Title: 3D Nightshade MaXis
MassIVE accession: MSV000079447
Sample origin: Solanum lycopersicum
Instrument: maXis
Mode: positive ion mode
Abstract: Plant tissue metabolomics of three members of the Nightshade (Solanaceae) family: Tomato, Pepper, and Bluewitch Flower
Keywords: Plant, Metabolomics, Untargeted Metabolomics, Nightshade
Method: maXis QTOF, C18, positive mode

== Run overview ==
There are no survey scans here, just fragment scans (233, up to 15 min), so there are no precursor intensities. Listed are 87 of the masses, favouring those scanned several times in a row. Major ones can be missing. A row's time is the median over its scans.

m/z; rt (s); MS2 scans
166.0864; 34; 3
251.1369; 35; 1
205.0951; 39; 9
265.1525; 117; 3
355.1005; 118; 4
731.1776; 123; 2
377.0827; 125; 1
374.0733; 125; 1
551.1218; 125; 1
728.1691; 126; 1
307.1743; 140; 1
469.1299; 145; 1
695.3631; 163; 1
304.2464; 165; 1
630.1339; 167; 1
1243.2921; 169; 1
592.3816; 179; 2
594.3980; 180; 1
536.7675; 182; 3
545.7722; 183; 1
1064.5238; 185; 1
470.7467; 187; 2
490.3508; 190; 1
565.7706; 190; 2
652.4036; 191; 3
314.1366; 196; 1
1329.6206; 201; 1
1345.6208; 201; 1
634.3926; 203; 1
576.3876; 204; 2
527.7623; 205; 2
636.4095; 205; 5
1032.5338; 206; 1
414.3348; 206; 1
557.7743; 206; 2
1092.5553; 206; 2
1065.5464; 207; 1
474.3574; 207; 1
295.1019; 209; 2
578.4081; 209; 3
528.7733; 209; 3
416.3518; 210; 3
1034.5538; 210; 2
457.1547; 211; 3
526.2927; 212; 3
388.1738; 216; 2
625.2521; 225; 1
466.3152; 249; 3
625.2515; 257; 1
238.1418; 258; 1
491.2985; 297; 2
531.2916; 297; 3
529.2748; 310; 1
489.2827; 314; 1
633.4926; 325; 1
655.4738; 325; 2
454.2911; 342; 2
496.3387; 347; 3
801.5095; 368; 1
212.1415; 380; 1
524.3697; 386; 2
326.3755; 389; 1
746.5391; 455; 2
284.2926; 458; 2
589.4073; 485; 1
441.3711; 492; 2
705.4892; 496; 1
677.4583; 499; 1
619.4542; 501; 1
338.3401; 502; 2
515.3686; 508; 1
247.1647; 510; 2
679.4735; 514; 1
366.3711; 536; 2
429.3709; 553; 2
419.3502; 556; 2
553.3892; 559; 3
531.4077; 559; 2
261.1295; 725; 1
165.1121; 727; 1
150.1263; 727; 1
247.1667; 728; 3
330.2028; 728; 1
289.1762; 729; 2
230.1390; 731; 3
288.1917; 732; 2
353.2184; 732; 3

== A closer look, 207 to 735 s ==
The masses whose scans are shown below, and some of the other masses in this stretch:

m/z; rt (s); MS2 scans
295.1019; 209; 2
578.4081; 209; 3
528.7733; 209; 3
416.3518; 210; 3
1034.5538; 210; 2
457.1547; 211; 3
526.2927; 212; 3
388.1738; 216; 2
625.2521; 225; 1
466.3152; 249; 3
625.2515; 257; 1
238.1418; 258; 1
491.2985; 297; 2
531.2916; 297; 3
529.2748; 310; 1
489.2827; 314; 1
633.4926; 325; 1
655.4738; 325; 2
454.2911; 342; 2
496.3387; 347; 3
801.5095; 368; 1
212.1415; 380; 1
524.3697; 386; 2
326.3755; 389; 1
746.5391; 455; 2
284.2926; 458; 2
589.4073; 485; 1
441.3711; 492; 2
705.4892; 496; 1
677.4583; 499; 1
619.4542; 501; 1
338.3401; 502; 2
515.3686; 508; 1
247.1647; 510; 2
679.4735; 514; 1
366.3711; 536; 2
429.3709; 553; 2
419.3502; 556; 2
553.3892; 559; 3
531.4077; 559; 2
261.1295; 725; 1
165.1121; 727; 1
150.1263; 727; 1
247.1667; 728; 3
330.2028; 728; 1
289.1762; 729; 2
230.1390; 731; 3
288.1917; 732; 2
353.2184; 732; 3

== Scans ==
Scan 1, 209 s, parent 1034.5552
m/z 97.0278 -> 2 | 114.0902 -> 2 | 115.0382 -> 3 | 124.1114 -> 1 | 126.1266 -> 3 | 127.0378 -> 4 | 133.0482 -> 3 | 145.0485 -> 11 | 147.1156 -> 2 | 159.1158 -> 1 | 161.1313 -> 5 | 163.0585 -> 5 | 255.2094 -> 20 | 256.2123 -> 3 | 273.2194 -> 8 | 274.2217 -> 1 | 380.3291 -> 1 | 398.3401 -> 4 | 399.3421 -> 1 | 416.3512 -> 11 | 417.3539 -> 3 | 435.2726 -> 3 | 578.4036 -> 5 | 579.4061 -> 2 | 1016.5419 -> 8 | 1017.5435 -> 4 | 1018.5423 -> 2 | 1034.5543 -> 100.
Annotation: Formula C50H83NO21, ion [M+H]+. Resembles Tomatine (CC1CCC2(NC1)OC1CC3C4CCC5CC(OC6OC(CO)C(OC7OC(CO)C(O)C(OC8OCC(O)C(O)C8O)C7OC7OC(CO)C(O)C(O)C7O)C(O)C6O)CCC5(C)C4CCC3(C)C1C2C) but not peak for peak; possibly an isomer. Belongs to Lipids and lipid-like molecules > Steroids and steroid derivatives.
Peaks:
1034.5543 C50H84NO21+ precursor
1016.5419 C50H82NO20+ (H2O lost)
578.4036 C33H56NO7+
416.3512 C27H46NO2+
398.3401 C27H44NO+
380.3291 C27H42N+
273.2194 C19H29O+
255.2094 C19H27+
163.0585 C6H11O5+
161.1313 C12H17+
159.1158 C12H15+
147.1156 C11H15+
145.0485 C6H9O4+
133.0482 C5H9O4+
127.0378 C6H7O3+
126.1266 C8H16N+
124.1114 C8H14N+
115.0382 C5H7O3+
114.0902 C6H12NO+
97.0278 C5H5O2+

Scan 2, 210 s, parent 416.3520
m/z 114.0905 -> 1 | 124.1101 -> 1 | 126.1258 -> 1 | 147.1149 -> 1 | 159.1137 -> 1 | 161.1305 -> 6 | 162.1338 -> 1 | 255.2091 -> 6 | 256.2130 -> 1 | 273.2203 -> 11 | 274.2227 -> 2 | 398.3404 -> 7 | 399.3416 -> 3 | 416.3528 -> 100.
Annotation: Neutral formula C27H45NO2 ([M+H]+); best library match Tomatidine, SMILES C1CC(C)CNC12OC1CC3C4CCC5CC(O)CCC5(C)C4CCC3(C)C1C2C. (Lipids and lipid-like molecules / Steroids and steroid derivatives).
Peaks:
416.3528 C27H46NO2+ precursor
398.3404 C27H44NO+ (H2O lost)
273.2203 C19H29O+
255.2091 C19H27+
161.1305 C12H17+

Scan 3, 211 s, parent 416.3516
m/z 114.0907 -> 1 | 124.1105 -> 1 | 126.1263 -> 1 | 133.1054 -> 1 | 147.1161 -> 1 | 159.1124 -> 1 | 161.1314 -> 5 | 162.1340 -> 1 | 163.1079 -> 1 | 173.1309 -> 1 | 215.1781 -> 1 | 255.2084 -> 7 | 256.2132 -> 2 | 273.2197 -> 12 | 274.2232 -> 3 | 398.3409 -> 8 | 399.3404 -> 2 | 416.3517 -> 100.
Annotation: C27H45NO2, [M+H]+: Tomatidine or an isomer (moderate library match). CC1CCC2(NC1)OC1CC3C4CCC5CC(O)CCC5(C)C4CCC3(C)C1C2C. (Lipids and lipid-like molecules > Steroids and steroid derivatives).
Peaks:
416.3517 C27H46NO2+ precursor
398.3409 C27H44NO+ (H2O lost)
273.2197 C19H29O+
255.2084 C19H27+
161.1314 C12H17+
147.1161 C11H15+
126.1263 C8H16N+
124.1105 C8H14N+
114.0907 C6H12NO+

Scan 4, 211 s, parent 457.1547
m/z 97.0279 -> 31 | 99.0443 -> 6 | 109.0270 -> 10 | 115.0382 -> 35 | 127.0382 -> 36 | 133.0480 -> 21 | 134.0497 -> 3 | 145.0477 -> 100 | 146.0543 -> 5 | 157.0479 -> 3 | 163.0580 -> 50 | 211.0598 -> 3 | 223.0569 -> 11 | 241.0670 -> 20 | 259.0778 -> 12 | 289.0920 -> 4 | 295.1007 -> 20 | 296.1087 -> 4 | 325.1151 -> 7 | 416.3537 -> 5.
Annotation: The ion is C17H29O14+. Likely class: Organooxygen compounds.
Peaks:
295.1007 C11H19O9+
259.0778 C11H15O7+
241.0670 C11H13O6+
223.0569 C11H11O5+
163.0580 C6H11O5+
145.0477 C6H9O4+
133.0480 C5H9O4+
127.0382 C6H7O3+
115.0382 C5H7O3+
109.0270 C6H5O2+
99.0443 C5H7O2+
97.0279 C5H5O2+

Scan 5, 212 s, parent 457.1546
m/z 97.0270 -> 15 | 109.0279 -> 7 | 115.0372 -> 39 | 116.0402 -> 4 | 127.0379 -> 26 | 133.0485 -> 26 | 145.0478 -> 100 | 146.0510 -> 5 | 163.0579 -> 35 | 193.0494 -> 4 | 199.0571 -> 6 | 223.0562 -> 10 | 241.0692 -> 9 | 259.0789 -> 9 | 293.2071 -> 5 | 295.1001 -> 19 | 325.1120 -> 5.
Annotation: The ion is C17H29O14+. Likely class: Organooxygen compounds.
Peaks:
325.1120 C12H21O10+
295.1001 C11H19O9+
259.0789 C11H15O7+
241.0692 C11H13O6+
223.0562 C11H11O5+
199.0571 C9H11O5+
193.0494 C10H9O4+
163.0579 C6H11O5+
145.0478 C6H9O4+
133.0485 C5H9O4+
127.0379 C6H7O3+
115.0372 C5H7O3+
109.0279 C6H5O2+
97.0270 C5H5O2+

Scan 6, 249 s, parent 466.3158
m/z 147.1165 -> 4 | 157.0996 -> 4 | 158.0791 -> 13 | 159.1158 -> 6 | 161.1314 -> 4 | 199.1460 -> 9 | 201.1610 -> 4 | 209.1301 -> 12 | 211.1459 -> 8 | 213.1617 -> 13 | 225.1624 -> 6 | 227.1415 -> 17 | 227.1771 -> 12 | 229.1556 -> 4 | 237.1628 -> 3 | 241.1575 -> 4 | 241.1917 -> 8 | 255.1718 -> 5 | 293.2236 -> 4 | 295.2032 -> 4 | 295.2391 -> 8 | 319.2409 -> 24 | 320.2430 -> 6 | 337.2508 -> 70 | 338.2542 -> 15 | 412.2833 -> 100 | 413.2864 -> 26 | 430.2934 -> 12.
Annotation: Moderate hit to glycocholic acid, CC(CCC(=O)NCC(=O)O)C1CCC2C3C(O)CC4CC(O)CCC4(C)C3CC(O)C12C; C26H43NO6 as [M+H]+. The formula is firmer than the structure. The spectrum does not separate it from glycohyocholic acid (CC(CCC(=O)NCC(=O)O)C1CCC2C3C(O)C(O)C4CC(O)CCC4(C)C3CCC12C). Class: Steroids and steroid derivatives.
Peaks:
430.2934 C26H40NO4+ (2 H2O lost)
412.2833 C26H38NO3+ (3 H2O lost)
337.2508 C24H33O+
319.2409 C24H31+
255.1718 C18H23O+
241.1917 C18H25+
241.1575 C17H21O+
229.1556 C16H21O+
227.1771 C17H23+
227.1415 C16H19O+
225.1624 C17H21+
213.1617 C16H21+
211.1459 C16H19+
209.1301 C16H17+
201.1610 C15H21+
199.1460 C15H19+
159.1158 C12H15+
158.0791 C7H12NO3+
157.0996 C12H13+

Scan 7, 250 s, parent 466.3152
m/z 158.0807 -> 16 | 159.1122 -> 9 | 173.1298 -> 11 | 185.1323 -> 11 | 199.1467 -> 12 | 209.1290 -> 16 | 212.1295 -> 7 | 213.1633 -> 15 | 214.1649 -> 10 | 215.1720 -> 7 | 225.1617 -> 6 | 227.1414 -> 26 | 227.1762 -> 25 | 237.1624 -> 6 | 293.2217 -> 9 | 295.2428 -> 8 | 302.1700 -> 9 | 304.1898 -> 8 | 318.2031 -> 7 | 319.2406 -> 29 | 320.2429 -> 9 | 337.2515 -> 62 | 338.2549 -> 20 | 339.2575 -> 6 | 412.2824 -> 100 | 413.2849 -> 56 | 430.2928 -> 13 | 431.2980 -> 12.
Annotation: [M+H]+ of C26H43NO6. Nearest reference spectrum glycocholic acid, C1CC(C(C)CCC(=O)NCC(=O)O)C2(C)C(O)CC3C(C(O)CC4CC(O)CCC43C)C12; the fit is partial, so an isomer is as likely. Ambiguous: glycohyocholic acid (CC(CCC(=O)NCC(=O)O)C1CCC2C3C(O)C(O)C4CC(O)CCC4(C)C3CCC12C) fits too. Compound class: Lipids and lipid-like molecules / Steroids and steroid derivatives.
Peaks:
430.2928 C26H40NO4+ (2 H2O lost)
413.2849 C23H41O6+ (C3H3N lost)
412.2824 C26H38NO3+ (3 H2O lost)
337.2515 C24H33O+
319.2406 C24H31+
227.1762 C17H23+
227.1414 C16H19O+
225.1617 C17H21+
213.1633 C16H21+
209.1290 C16H17+
199.1467 C15H19+
185.1323 C14H17+
173.1298 C13H17+
158.0807 C7H12NO3+

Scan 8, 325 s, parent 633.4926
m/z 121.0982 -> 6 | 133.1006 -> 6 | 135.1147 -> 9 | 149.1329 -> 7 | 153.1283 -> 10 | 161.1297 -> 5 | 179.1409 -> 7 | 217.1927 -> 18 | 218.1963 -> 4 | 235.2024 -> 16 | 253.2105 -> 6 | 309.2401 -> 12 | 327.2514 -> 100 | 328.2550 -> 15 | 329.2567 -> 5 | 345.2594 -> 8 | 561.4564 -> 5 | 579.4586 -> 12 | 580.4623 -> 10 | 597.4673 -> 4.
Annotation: Precursor loses 3 H2O to 579.4586. Fragments with one fitting formula: 133.1006 C10H13+.

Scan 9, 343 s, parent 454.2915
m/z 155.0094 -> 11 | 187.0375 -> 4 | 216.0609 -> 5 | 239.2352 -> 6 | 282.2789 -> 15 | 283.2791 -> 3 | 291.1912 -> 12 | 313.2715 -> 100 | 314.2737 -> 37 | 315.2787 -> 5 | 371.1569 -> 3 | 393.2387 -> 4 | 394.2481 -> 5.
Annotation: LPE 16:0, C21H44NO7P, [M+H]+; lysophosphatidylethanolamine by its class-specific fragments.
Peaks:
393.2387 C19H38O6P+ (C2H7NO lost)
313.2715 C19H37O3+
291.1912 C18H27O3+
282.2789 C18H36NO+
239.2352 C16H31O+
216.0609 C5H15NO6P+
155.0094 C3H8O5P+

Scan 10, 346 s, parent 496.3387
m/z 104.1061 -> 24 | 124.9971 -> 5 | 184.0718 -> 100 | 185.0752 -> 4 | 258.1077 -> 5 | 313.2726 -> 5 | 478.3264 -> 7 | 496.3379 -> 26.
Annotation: LPC 16:0, C24H50NO7P, [M+H]+; lysophosphatidylcholine by its class-specific fragments.
Peaks:
496.3379 C24H51NO7P+ precursor
478.3264 C24H49NO6P+ (H2O lost)
313.2726 C19H37O3+
184.0718 C5H15NO4P+
124.9971 C2H6O4P+
104.1061 C5H14NO+

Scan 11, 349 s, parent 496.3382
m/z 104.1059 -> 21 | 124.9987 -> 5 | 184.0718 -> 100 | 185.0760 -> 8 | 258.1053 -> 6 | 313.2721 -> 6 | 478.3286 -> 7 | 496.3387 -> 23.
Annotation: [M+H]+ of LPC 16:0, C24H50NO7P (rule-based lipid annotation). The spectrum gives chain length, not branching or attachment site.
Peaks:
496.3387 C24H51NO7P+ precursor
478.3286 C24H49NO6P+ (H2O lost)
313.2721 C19H37O3+
258.1053 C8H21NO6P+
184.0718 C5H15NO4P+
124.9987 C2H6O4P+
104.1059 C5H14NO+

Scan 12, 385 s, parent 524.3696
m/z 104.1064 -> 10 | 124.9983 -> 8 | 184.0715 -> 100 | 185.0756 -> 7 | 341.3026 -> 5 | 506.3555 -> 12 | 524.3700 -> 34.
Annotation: lysophosphatidylcholine; LPC 18:0; C26H54NO7P; [M+H]+.
Peaks:
524.3700 C26H55NO7P+ precursor
506.3555 C26H53NO6P+ (H2O lost)
341.3026 C21H41O3+
184.0715 C5H15NO4P+
124.9983 C2H6O4P+
104.1064 C5H14NO+

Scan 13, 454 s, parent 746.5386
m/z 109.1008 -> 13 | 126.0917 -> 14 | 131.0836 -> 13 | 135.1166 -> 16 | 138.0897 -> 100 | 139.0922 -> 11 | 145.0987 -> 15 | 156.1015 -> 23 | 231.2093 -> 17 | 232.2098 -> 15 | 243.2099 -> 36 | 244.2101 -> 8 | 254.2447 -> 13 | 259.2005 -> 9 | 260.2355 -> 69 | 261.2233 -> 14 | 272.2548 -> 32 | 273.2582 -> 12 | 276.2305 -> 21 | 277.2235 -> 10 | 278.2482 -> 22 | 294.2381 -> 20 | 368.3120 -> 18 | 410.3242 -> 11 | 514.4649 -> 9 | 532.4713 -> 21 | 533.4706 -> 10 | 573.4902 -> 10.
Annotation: Fragments with one fitting formula: 135.1166 C10H15+, 126.0917 C7H12NO+, 109.1008 C8H13+.

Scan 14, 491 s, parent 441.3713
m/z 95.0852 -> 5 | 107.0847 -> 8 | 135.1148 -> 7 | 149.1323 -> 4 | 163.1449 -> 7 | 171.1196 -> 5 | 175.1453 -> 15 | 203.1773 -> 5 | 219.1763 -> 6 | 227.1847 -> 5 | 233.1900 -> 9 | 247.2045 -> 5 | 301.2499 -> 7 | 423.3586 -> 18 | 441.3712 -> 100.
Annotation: The ion is C30H49O2+.
Peaks:
441.3712 C30H49O2+ precursor
423.3586 C30H47O+ (H2O lost)
301.2499 C21H33O+
247.2045 C17H27O+
233.1900 C16H25O+
203.1773 C15H23+
175.1453 C13H19+
163.1449 C12H19+
149.1323 C11H17+
135.1148 C10H15+
107.0847 C8H11+
95.0852 C7H11+

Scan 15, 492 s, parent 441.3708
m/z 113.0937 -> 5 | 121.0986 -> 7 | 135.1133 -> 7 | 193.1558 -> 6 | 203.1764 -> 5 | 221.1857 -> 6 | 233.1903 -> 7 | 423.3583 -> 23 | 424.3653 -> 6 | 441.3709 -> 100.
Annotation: The ion is C30H49O2+. Likely class: Prenol lipids.
Structure candidates for C30H48O2 [M+H]+, most likely first:
allobetulone, CC1(C)CCC23CCC4(C)C(CCC5C6(C)CCC(=O)C(C)(C)C6CCC54C)C2C1OC3 (0.24)
Oleanolic aldehyde, CC1(C)CCC2(C=O)CCC3(C)C(=CCC4C5(C)CCC(O)C(C)(C)C5CCC43C)C2C1 (0.03)
CC1C(=O)CCC2C1(C)CCC1C2(C)CCC2(C)C3CC(C)(C)C(=O)CC3(C)CCC12C (0.03)
not listed (0.70)
Peaks:
441.3709 C30H49O2+ precursor
423.3583 C30H47O+ (H2O lost)
221.1857 C15H25O+
203.1764 C15H23+
193.1558 C13H21O+
121.0986 C9H13+
113.0937 C7H13O+

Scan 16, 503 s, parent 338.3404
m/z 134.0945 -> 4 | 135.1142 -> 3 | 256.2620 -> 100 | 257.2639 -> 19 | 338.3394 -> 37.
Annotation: The ion is C22H44NO+. Likely class: Fatty Acyls.
Structure candidates for C22H43NO [M+H]+, most likely first:
N-cyclohexylhexadecanamide, CCCCCCCCCCCCCCCC(=O)NC1CCCCC1 (0.33)
not listed (0.67)
Peaks:
338.3394 C22H44NO+ precursor
256.2620 C16H34NO+ (C6H10 lost)

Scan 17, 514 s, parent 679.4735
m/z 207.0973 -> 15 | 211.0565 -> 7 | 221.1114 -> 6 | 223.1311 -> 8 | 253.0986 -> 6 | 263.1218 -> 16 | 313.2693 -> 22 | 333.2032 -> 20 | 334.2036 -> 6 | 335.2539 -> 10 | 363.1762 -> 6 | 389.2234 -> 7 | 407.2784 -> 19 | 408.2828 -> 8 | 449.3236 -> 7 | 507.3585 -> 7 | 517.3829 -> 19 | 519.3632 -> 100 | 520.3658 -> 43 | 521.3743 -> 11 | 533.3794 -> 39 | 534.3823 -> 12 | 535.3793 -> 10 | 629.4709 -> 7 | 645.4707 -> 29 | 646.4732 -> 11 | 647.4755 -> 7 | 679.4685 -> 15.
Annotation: Best ion formula, uncertain: C37H68NaO9+.
Peaks:
679.4685 C37H68NaO9+ precursor
535.3793 C28H55O9+
533.3794 C30H54NaO6+
519.3632 C29H52NaO6+
517.3829 C30H54NaO5+
407.2784 C24H39O5+
389.2234 C21H34NaO5+
313.2693 C19H37O3+
263.1218 C13H20NaO4+
223.1311 C13H19O3+
221.1114 C11H18NaO3+
207.0973 C10H16NaO3+

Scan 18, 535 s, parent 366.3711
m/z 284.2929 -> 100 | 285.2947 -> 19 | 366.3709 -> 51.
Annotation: Ion C24H48NO+, likely [M+H]+ of C24H47NO; structure open.
Structure candidates for C24H47NO [M+H]+, most likely first:
N-cyclohexyloctadecanamide, CCCCCCCCCCCCCCCCCC(=O)NC1CCCCC1 (0.46)
2-heptadecyl-4,6,6-trimethyl-4,5-dihydro-1,3-oxazine, CCCCCCCCCCCCCCCCCC1=NC(C)CC(C)(C)O1 (0.03)
not listed (0.51)
Peaks:
366.3709 C24H48NO+ precursor
284.2929 C18H38NO+ (C6H10 lost)

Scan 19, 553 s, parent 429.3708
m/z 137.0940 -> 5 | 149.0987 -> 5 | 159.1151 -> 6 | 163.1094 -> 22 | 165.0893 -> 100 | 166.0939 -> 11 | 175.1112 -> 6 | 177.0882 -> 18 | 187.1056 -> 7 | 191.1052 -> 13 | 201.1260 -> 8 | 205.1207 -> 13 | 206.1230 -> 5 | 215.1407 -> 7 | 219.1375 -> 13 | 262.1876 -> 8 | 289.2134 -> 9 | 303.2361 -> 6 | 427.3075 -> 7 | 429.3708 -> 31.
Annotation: The ion is C29H49O2+. Likely class: Prenol lipids.
Structure candidates for C29H48O2 [M+H]+, most likely first:
Cc1c(C)c2c(c(C)c1O)CCC(C)(C=CCC(C)CCCC(C)CCCC(C)C)O2 (0.26)
not listed (0.74)
Peaks:
429.3708 C29H49O2+ precursor
289.2134 C19H29O2+
219.1375 C14H19O2+
215.1407 C15H19O+
205.1207 C13H17O2+
201.1260 C14H17O+
191.1052 C12H15O2+
177.0882 C11H13O2+
175.1112 C12H15O+
165.0893 C10H13O2+
163.1094 C11H15O+
159.1151 C12H15+
137.0940 C9H13O+

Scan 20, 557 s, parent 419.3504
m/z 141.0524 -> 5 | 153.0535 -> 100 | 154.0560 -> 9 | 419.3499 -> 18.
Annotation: Ion C27H47O3+, likely [M+H]+ of C27H46O3; structure open.
Structure candidates for C27H46O3 [M+H]+, most likely first:
CCCCCCCCCCCCCCCCCCCCC1=CC(=O)C=C(OC)C1=O (in silico) (0.08)
COc1c(O)cc(O)cc1CCC(C)CCCC(C)CCCC(C)CCC=C(C)C (0.04)
not listed (0.88)
Peaks:
419.3499 C27H47O3+ precursor
153.0535 C8H9O3+
141.0524 C7H9O3+

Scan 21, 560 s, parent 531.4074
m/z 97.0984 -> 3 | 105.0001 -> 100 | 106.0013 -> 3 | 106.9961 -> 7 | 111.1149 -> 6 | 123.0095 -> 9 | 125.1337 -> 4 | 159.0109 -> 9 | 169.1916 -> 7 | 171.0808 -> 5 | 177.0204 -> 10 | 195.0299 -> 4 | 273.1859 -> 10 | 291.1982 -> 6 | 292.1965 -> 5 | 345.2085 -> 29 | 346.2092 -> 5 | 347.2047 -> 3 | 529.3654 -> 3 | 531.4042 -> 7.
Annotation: Level 3: C30H58O5S | [M+H]+ | C(CCCCCC)CCCCCOC(=O)CCSCCC(=O)OCCCCCCC(O)CCCCC or isomer Chain isomers are possible. Class: Carboxylic acids and derivatives.
Peaks:
531.4042 C30H59O5S+ precursor
345.2085 C18H33O4S+
291.1982 C15H31O3S+
273.1859 C15H29O2S+
177.0204 C6H9O4S+
159.0109 C6H7O3S+
123.0095 C3H7O3S+
111.1149 C8H15+
105.0001 C3H5O2S+

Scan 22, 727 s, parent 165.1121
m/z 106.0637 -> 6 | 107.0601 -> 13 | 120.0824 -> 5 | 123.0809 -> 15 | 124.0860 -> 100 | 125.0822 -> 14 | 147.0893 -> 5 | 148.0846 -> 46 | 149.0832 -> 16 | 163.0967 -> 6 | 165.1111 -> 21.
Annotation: The ion is C8H13N4+.
Peaks:
165.1111 C8H13N4+ precursor
148.0846 C8H10N3+ (NH3 lost)
125.0822 C5H9N4+ (C3H4 lost)
124.0860 C6H10N3+ (C2H3N lost)
107.0601 C6H7N2+ (C2H6N2 lost)
106.0637 C7H8N+ (CH5N3 lost)

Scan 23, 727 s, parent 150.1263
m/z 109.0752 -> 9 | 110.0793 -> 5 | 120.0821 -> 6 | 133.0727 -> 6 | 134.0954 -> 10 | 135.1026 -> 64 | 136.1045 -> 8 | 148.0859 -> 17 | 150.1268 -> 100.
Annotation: Formula candidates: C10H16N+ 0.32. Fragments with one fitting formula: 134.0954 C9H12N+.

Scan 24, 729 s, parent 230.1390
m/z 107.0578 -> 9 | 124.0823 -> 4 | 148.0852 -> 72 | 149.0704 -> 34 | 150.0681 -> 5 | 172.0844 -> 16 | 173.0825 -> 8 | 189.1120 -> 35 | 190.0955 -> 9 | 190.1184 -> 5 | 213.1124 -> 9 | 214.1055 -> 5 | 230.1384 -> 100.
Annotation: The ion is C12H16N5+. Likely class: Diazines.
Peaks:
230.1384 C12H16N5+ precursor
214.1055 C11H12N5+ (CH4 lost)
213.1124 C12H13N4+ (NH3 lost)
189.1120 C10H13N4+ (C2H3N lost)
172.0844 C10H10N3+ (C2H6N2 lost)
148.0852 C8H10N3+ (C4H6N2 lost)
107.0578 C6H7N2+

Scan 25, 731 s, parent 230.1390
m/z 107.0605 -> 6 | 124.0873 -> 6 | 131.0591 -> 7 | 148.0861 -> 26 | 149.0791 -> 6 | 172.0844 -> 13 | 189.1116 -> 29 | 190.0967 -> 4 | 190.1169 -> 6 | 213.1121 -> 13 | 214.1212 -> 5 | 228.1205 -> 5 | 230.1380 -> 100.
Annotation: The ion is C12H16N5+. Likely class: Diazines.
Peaks:
230.1380 C12H16N5+ precursor
213.1121 C12H13N4+ (NH3 lost)
189.1116 C10H13N4+ (C2H3N lost)
172.0844 C10H10N3+ (C2H6N2 lost)
149.0791 C7H9N4+ (C5H7N lost)
148.0861 C8H10N3+ (C4H6N2 lost)
131.0591 C8H7N2+ (C4H9N3 lost)
124.0873 C6H10N3+
107.0605 C6H7N2+

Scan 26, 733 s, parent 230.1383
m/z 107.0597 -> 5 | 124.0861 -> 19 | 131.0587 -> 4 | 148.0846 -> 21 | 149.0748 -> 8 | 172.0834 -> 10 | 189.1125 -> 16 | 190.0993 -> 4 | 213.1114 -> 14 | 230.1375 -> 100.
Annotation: The ion is C12H16N5+. Likely class: Diazines.
Peaks:
230.1375 C12H16N5+ precursor
213.1114 C12H13N4+ (NH3 lost)
189.1125 C10H13N4+ (C2H3N lost)
148.0846 C8H10N3+ (C4H6N2 lost)
131.0587 C8H7N2+ (C4H9N3 lost)
124.0861 C6H10N3+
107.0597 C6H7N2+

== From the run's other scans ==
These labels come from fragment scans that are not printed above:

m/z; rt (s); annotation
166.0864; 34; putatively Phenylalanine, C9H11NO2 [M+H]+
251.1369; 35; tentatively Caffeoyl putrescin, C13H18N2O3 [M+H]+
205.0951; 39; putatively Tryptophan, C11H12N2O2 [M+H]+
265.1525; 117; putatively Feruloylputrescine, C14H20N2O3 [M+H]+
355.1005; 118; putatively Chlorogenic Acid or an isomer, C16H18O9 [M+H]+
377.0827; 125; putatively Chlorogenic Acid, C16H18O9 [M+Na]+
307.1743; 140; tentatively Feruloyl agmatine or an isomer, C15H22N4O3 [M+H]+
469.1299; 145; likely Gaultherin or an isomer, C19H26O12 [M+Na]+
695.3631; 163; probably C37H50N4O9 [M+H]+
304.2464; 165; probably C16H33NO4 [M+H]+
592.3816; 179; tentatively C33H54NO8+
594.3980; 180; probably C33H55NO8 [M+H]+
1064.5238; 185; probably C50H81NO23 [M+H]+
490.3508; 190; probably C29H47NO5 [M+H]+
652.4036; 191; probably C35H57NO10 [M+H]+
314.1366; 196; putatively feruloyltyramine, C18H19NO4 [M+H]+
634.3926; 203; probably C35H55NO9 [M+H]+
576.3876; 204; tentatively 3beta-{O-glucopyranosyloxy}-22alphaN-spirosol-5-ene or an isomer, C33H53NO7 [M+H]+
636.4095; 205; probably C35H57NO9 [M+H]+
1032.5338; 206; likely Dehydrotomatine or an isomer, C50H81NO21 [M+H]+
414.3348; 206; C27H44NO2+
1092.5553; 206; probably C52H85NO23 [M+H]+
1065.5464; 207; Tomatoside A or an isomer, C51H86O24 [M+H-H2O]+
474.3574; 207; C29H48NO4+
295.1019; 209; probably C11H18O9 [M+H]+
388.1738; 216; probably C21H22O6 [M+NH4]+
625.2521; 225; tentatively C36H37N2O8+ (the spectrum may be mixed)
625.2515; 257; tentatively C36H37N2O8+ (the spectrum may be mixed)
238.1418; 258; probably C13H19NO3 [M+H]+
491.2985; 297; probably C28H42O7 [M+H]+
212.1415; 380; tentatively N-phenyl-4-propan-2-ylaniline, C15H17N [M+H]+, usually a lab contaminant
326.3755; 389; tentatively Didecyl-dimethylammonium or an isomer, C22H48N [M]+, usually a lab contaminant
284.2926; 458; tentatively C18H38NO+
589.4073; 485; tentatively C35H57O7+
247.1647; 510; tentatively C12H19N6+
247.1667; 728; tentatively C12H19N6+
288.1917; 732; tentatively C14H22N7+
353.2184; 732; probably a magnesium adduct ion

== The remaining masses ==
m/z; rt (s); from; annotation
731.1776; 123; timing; probably [2M+Na]+ of the molecule that gives 355.1005 (putatively Chlorogenic Acid or an isomer)
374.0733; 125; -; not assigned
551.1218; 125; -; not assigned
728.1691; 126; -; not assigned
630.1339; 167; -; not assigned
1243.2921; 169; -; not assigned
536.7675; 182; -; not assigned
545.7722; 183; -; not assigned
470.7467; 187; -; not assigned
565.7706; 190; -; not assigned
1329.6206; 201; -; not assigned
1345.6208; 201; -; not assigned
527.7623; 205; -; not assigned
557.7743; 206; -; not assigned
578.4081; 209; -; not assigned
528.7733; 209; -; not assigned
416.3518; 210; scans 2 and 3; putatively Tomatidine, C27H45NO2 [M+H]+
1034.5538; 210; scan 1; tentatively Tomatine or an isomer, C50H83NO21 [M+H]+
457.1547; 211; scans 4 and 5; C17H29O14+
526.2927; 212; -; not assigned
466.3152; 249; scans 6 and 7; tentatively glycocholic acid or an isomer, C26H43NO6 [M+H]+
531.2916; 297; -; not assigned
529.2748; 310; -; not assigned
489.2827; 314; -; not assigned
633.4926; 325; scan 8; not assigned
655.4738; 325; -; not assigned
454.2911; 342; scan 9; LPE 16:0, C21H44NO7P [M+H]+
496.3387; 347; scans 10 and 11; LPC 16:0, C24H50NO7P [M+H]+
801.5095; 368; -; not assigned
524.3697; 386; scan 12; LPC 18:0, C26H54NO7P [M+H]+
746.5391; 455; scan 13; not assigned
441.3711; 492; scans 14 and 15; C30H49O2+
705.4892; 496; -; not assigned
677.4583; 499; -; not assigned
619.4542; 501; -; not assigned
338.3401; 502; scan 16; C22H44NO+
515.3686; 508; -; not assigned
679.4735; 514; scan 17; tentatively C37H68NaO9+
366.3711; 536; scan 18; probably C24H47NO [M+H]+
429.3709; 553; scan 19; C29H49O2+
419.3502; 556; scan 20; probably C27H46O3 [M+H]+
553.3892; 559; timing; probably [M+Na]+ of the molecule that gives 531.4077 (tentatively CCCCCCCCCCCCOC(=O)CCSCCC(=O)OCCCCCCC(O)CCCCC or an isomer), usually a lab contaminant
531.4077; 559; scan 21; tentatively CCCCCCCCCCCCOC(=O)CCSCCC(=O)OCCCCCCC(O)CCCCC or an isomer, C30H58O5S [M+H]+, usually a lab contaminant
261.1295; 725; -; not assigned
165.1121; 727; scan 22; C8H13N4+
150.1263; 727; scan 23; not assigned
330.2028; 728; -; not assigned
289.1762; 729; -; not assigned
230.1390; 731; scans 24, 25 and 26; C12H16N5+

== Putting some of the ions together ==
- At 118 s, 2 masses probably come from one molecule, putatively Chlorogenic Acid or an isomer (C16H18O9): 355.1005 [M+H]+ and 731.1776 [2M+Na]+.
- At 559 s, 2 masses probably come from one molecule, tentatively CCCCCCCCCCCCOC(=O)CCSCCC(=O)OCCCCCCC(O)CCCCC or an isomer (C30H58O5S), usually a lab contaminant: 531.4077 [M+H]+ and 553.3892 [M+Na]+.